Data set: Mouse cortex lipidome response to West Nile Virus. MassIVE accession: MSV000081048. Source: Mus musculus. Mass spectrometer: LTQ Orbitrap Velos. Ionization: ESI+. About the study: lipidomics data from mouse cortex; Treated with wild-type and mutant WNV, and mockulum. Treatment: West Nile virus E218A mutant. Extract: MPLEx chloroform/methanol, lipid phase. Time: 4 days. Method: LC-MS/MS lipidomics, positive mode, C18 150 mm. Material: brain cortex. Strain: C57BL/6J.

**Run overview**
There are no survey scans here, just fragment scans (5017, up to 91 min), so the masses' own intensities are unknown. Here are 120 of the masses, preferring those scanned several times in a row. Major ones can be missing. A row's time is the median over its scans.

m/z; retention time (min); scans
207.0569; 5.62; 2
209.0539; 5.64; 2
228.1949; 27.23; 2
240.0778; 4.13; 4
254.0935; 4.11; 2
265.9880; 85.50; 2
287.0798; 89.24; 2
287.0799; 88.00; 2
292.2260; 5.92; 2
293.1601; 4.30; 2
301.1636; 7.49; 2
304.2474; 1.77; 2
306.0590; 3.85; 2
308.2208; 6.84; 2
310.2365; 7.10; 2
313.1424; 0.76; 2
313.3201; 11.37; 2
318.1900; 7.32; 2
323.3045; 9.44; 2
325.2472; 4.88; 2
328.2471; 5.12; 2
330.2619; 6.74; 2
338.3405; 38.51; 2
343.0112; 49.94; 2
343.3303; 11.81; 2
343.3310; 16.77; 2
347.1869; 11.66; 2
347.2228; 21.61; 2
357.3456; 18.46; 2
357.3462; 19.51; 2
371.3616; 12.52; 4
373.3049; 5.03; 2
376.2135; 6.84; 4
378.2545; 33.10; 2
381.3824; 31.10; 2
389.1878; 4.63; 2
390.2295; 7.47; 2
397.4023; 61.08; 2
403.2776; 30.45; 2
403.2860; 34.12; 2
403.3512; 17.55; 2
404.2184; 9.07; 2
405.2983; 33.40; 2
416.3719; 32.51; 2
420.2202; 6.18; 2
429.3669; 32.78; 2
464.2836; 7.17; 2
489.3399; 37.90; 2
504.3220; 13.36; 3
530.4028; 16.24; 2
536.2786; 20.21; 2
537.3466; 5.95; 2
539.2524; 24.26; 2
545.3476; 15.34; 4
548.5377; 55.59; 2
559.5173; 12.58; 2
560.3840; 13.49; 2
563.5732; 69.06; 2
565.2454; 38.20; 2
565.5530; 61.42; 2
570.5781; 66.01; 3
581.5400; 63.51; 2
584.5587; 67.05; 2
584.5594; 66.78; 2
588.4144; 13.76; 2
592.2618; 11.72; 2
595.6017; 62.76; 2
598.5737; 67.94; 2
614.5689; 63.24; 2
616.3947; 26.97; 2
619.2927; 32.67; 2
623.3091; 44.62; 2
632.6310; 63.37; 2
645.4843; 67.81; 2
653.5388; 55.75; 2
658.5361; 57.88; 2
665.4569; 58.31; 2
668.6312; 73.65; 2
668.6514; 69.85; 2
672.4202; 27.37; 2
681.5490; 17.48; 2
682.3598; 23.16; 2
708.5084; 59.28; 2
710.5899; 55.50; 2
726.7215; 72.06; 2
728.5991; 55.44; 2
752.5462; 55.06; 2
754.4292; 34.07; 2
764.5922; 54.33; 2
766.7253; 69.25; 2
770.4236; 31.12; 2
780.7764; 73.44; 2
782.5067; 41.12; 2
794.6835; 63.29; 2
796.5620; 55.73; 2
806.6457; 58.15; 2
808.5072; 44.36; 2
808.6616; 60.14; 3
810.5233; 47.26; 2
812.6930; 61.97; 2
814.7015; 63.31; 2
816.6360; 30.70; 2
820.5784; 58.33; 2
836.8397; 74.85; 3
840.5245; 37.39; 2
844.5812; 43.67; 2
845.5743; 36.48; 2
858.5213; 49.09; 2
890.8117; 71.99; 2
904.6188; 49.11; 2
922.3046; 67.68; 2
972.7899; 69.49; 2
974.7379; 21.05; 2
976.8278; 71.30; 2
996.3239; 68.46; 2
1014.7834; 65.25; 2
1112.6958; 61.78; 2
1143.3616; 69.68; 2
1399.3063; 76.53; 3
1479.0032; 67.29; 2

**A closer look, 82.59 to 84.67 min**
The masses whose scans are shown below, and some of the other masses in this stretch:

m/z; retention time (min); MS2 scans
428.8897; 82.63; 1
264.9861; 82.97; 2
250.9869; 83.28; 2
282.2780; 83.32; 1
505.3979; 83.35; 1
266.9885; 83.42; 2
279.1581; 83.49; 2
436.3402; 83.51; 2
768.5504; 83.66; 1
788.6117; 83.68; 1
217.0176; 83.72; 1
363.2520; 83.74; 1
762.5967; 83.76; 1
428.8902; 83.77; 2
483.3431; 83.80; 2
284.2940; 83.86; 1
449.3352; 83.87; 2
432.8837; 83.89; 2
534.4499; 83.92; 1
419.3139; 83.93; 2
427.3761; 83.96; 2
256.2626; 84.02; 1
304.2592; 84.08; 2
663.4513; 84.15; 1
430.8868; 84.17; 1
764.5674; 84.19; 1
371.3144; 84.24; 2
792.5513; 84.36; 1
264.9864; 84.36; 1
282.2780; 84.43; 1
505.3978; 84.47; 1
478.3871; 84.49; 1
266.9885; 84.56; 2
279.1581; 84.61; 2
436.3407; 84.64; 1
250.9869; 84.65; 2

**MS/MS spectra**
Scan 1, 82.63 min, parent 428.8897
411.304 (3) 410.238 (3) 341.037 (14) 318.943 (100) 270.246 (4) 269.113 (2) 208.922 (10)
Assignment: The ion is C9H16Cl6O4P+. A better scan would help confirm this. Much of the strong signal is not assigned to this ion.

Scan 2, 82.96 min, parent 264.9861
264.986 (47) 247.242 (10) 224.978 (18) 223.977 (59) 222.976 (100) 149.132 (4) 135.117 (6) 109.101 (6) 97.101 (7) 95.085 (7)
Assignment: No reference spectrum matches. Formula: undetermined. Losses from the precursor: C2H2O to 222.976.

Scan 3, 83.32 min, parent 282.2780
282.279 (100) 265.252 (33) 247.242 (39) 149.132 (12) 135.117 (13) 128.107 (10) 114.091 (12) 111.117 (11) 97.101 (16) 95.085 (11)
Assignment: Tentatively the lipid FA 18:1 amide (C18H35NO, [M+H]+). (p = 0.53).
Assigned peaks: 95.085 = C7H11+; 97.101 = C7H13+; 111.117 = C8H15+; 114.091 = C6H12NO+; 128.107 = C7H14NO+; 135.117 = C10H15+; 149.132 = C11H17+; 247.242 = C18H31+ (H2O + NH3 lost); 265.252 = C18H33O+ (NH3 lost); 282.279 = precursor

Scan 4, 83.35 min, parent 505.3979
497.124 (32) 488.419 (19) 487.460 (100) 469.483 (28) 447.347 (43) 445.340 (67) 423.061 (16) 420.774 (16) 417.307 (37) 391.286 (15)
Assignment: Best ion formula, uncertain: C30H53N2O4+. A better scan would help confirm this.

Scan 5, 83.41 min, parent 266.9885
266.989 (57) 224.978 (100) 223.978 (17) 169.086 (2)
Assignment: Reads as inorganic or metal-containing ion. (p = 0.80)

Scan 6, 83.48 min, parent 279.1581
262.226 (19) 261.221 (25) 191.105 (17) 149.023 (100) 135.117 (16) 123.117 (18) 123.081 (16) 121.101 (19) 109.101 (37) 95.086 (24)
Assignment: C16H23O4+; most likely C16H22O4 as [M+H]+. No structure assigned. (p = 0.87). Likely class: Benzene and substituted derivatives. A better scan would help confirm this.
Assigned peaks: 95.086 = C7H11+; 109.101 = C8H13+; 121.101 = C9H13+; 123.081 = C8H11O+; 123.117 = C9H15+; 135.117 = C10H15+; 149.023 = C8H5O3+

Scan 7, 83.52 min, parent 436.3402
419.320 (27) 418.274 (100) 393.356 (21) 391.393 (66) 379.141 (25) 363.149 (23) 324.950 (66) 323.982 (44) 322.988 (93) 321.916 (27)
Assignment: Best ion formula, uncertain: C26H46NO4+. Much of the strong signal is not assigned to this ion.

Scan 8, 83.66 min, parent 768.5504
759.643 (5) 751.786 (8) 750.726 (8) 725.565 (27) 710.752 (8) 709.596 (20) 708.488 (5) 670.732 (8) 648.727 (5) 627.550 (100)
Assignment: Best ion formula, uncertain: C43H79NO8P+. (p = 0.58)

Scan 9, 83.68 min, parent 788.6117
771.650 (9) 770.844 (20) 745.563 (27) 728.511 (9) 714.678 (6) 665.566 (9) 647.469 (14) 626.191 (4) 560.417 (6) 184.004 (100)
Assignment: Best ion formula, uncertain: C44H87NO8P+.

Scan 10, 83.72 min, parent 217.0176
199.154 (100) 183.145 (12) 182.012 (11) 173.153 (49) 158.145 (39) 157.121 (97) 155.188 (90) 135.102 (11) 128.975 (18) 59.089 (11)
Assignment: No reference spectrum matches. Formula: undetermined.

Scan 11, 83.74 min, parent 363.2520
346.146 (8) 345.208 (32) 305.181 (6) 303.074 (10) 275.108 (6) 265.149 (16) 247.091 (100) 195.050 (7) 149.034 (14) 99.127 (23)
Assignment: Best ion formula, uncertain: C22H35O4+. A better scan would help confirm this. Much of the strong signal is not assigned to this ion.

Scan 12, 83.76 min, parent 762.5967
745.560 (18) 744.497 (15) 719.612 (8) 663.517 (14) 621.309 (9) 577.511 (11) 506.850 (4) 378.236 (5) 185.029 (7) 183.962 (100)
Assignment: Best ion formula, uncertain: C42H85NO8P+. Much of the strong signal is not assigned to this ion.

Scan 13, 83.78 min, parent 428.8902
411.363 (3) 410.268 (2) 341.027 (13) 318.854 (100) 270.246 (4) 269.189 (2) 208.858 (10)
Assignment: The ion is C9H16Cl6O4P+. A better scan would help confirm this.

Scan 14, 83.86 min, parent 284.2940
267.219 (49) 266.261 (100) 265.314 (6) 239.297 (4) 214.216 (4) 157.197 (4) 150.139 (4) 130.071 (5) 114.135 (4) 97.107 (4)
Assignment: Best ion formula, uncertain: C18H38NO+. (p = 0.84).
Assigned peaks: 214.216 = C13H28NO+ (C5H10 lost)

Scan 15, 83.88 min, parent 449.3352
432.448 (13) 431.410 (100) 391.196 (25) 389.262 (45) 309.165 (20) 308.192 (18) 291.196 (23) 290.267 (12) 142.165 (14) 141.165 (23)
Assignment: Best ion formula, uncertain: C26H45N2O4+. A better scan would help confirm this.

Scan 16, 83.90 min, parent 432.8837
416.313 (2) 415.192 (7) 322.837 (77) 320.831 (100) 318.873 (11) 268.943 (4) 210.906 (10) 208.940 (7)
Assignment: Reads as inorganic or metal-containing ion. A better scan would help confirm this. (p = 0.59)

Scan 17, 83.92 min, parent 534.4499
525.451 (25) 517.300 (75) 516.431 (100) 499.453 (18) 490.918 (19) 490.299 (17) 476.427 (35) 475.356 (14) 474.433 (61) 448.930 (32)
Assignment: Best ion formula, uncertain: C33H60NO4+. Much of the strong signal is not assigned to this ion.

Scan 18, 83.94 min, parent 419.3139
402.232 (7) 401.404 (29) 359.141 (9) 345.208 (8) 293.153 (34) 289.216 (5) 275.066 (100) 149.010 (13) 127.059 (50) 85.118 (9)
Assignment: Best ion formula, uncertain: C26H43O4+. Much of the strong signal is not assigned to this ion.

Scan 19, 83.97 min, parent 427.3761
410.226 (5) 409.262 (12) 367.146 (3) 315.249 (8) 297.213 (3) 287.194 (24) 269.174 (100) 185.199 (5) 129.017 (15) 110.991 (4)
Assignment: The ion is C26H51O4+. A better scan would help confirm this. Much of the strong signal is not assigned to this ion.

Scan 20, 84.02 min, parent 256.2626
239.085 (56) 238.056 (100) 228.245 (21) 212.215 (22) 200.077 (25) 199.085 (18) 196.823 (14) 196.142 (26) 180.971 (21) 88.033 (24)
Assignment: Best ion formula, uncertain: C16H34NO+.

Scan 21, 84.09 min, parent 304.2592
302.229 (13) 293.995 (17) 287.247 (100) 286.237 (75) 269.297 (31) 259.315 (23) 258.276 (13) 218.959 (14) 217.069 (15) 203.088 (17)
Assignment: The ion is C18H35NNaO+. Another ion of the same compound would help confirm this. Much of the strong signal is not assigned to this ion.

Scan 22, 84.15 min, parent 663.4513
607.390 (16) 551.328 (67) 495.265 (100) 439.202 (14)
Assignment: [M+H]+ of C42H63O4P, probably Tris(2,4-di-tert-butylphenyl)phosphate, CC(C)(C)c1ccc(OP(=O)(Oc2ccc(C(C)(C)C)cc2C(C)(C)C)Oc2ccc(C(C)(C)C)cc2C(C)(C)C)c(C(C)(C)C)c1. (p = 0.80). Likely class: Organic phosphoric acids and derivatives.
Assigned peaks: 439.202 = C26H32O4P+; 495.265 = C30H40O4P+; 551.328 = C34H48O4P+; 607.390 = C38H56O4P+ (C4H8 lost)
Possible structures for C42H63O4P [M+H]+ (probability): 0.80 Tris(2,4-di-tert-butylphenyl)phosphate, CC(C)(C)c1ccc(OP(=O)(Oc2ccc(C(C)(C)C)cc2C(C)(C)C)Oc2ccc(C(C)(C)C)cc2C(C)(C)C)c(C(C)(C)C)c1; 0.04 tris(3,5-ditert-butylphenyl) phosphate, CC(C)(C)c1cc(OP(=O)(Oc2cc(C(C)(C)C)cc(C(C)(C)C)c2)Oc2cc(C(C)(C)C)cc(C(C)(C)C)c2)cc(C(C)(C)C)c1; 0.16 not listed

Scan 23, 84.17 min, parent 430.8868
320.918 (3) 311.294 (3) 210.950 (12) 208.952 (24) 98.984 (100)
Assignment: Reads as inorganic or metal-containing ion. (p = 0.80)

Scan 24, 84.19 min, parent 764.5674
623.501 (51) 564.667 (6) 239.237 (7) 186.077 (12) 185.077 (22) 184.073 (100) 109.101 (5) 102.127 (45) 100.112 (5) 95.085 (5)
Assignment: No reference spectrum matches. Formula: undetermined. By mass alone: 109.101 C8H13+, 102.127 C6H16N+, 100.112 C6H14N+, 95.085 C7H11+.

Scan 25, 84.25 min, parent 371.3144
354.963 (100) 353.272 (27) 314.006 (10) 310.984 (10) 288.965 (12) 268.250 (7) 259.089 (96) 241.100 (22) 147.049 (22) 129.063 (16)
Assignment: The ion is C22H43O4+. A better scan would help confirm this. Much of the strong signal is not assigned to this ion.

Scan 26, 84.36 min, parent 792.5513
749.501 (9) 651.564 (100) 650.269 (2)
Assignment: Best ion formula, uncertain: C45H79NO8P+. (p = 0.51)

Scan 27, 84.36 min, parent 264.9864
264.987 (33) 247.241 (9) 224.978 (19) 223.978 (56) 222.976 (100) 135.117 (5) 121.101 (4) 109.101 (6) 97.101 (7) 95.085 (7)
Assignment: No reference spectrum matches. Formula: undetermined. Losses from the precursor: C2H2O to 222.976.

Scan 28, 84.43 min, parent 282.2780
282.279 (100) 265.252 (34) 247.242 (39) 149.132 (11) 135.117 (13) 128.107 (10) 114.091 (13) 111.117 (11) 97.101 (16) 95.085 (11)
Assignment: Tentatively the lipid FA 18:1 amide (C18H35NO, [M+H]+). (p = 0.53).
Assigned peaks: 95.085 = C7H11+; 97.101 = C7H13+; 111.117 = C8H15+; 114.091 = C6H12NO+; 128.107 = C7H14NO+; 135.117 = C10H15+; 149.132 = C11H17+; 247.242 = C18H31+ (H2O + NH3 lost); 265.252 = C18H33O+ (NH3 lost); 282.279 = precursor

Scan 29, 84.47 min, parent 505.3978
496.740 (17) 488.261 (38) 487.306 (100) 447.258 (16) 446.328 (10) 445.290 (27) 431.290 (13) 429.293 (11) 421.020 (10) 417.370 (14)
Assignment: Best ion formula, uncertain: C30H53N2O4+. A better scan would help confirm this. Much of the strong signal is not assigned to this ion.

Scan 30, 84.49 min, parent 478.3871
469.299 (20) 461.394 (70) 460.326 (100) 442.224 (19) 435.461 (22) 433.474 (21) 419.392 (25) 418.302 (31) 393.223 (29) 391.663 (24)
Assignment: Best ion formula, uncertain: C29H52NO4+. Much of the strong signal is not assigned to this ion.

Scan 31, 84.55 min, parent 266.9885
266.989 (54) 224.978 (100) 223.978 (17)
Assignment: Reads as inorganic or metal-containing ion. (p = 0.80)

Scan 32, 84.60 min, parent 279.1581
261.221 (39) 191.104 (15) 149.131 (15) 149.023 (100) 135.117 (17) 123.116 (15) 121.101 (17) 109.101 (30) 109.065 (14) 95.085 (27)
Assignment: C16H23O4+; most likely C16H22O4 as [M+H]+. No structure assigned. (p = 0.79). Likely class: Benzene and substituted derivatives.
Assigned peaks: 95.085 = C7H11+; 109.065 = C7H9O+; 109.101 = C8H13+; 121.101 = C9H13+; 123.116 = C9H15+; 135.117 = C10H15+; 149.023 = C8H5O3+; 149.131 = C11H17+
Possible structures for C16H22O4 [M+H]+ (probability): 0.07 Dibutyl phthalate, CCCCOC(=O)c1ccccc1C(=O)OCCCC; 0.03 Diisobutyl phthalate, CC(C)COC(=O)c1ccccc1C(=O)OCC(C)C; 0.90 not listed

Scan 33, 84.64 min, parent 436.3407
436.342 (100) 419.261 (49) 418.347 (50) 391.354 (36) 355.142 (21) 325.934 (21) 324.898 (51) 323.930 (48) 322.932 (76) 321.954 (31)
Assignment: Best ion formula, uncertain: C26H46NO4+. A better scan would help confirm this. Much of the strong signal is not assigned to this ion.

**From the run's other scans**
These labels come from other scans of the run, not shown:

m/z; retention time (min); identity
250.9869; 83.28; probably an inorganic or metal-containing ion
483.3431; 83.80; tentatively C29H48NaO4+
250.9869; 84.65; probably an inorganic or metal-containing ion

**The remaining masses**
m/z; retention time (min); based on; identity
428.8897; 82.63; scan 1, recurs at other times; probably C9H16Cl6O4P+ (the spectrum may be mixed) (perhaps background, or a peak's tail)
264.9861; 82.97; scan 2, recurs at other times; unknown (perhaps background, or a peak's tail)
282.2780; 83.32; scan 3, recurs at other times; tentatively FA 18:1 amide, C18H35NO [M+H]+, usually a lab contaminant (perhaps background, or a peak's tail)
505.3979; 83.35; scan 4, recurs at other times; tentatively C30H53N2O4+ (perhaps background, or a peak's tail)
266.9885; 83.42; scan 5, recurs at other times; probably an inorganic or metal-containing ion (perhaps background, or a peak's tail)
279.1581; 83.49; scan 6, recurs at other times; probably C16H22O4 [M+H]+ (perhaps background, or a peak's tail)
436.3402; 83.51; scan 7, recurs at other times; tentatively C26H46NO4+ (the spectrum may be mixed) (perhaps background, or a peak's tail)
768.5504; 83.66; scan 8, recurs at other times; tentatively C43H79NO8P+ (perhaps background, or a peak's tail)
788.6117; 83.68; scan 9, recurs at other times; tentatively C44H87NO8P+ (perhaps background, or a peak's tail)
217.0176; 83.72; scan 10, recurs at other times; unknown (perhaps background, or a peak's tail)
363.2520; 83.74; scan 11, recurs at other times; tentatively C22H35O4+ (the spectrum may be mixed) (perhaps background, or a peak's tail)
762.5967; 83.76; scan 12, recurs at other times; tentatively C42H85NO8P+ (the spectrum may be mixed) (perhaps background, or a peak's tail)
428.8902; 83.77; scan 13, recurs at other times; probably C9H16Cl6O4P+ (perhaps background, or a peak's tail)
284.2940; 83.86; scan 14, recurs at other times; tentatively C18H38NO+ (perhaps background, or a peak's tail)
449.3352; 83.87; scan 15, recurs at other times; tentatively C26H45N2O4+ (perhaps background, or a peak's tail)
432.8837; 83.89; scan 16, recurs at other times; probably an inorganic or metal-containing ion (perhaps background, or a peak's tail)
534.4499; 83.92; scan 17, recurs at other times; tentatively C33H60NO4+ (the spectrum may be mixed) (perhaps background, or a peak's tail)
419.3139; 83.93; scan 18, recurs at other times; tentatively C26H43O4+ (the spectrum may be mixed) (perhaps background, or a peak's tail)
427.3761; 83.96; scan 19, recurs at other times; probably C26H51O4+ (the spectrum may be mixed) (perhaps background, or a peak's tail)
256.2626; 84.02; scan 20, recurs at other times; tentatively C16H34NO+ (perhaps background, or a peak's tail)
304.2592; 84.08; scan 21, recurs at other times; probably C18H35NNaO+ (the spectrum may be mixed) (perhaps background, or a peak's tail)
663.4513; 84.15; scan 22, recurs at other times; likely Tris(2,4-di-tert-butylphenyl)phosphate, C42H63O4P [M+H]+, usually a lab contaminant (perhaps background, or a peak's tail)
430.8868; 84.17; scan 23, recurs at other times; probably an inorganic or metal-containing ion (perhaps background, or a peak's tail)
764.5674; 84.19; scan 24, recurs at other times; unknown (perhaps background, or a peak's tail)
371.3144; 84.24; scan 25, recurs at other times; probably C22H43O4+ (the spectrum may be mixed) (perhaps background, or a peak's tail)
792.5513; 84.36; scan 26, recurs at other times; tentatively C45H79NO8P+ (perhaps background, or a peak's tail)
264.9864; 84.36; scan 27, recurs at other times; unknown (perhaps background, or a peak's tail)
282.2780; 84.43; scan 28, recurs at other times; tentatively FA 18:1 amide, C18H35NO [M+H]+, usually a lab contaminant (perhaps background, or a peak's tail)
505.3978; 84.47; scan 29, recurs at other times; tentatively C30H53N2O4+ (the spectrum may be mixed) (perhaps background, or a peak's tail)
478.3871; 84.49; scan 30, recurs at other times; tentatively C29H52NO4+ (the spectrum may be mixed) (perhaps background, or a peak's tail)
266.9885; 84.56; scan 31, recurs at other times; probably an inorganic or metal-containing ion (perhaps background, or a peak's tail)
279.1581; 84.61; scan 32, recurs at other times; probably C16H22O4 [M+H]+ (perhaps background, or a peak's tail)
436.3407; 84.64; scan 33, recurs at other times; tentatively C26H46NO4+ (the spectrum may be mixed) (perhaps background, or a peak's tail)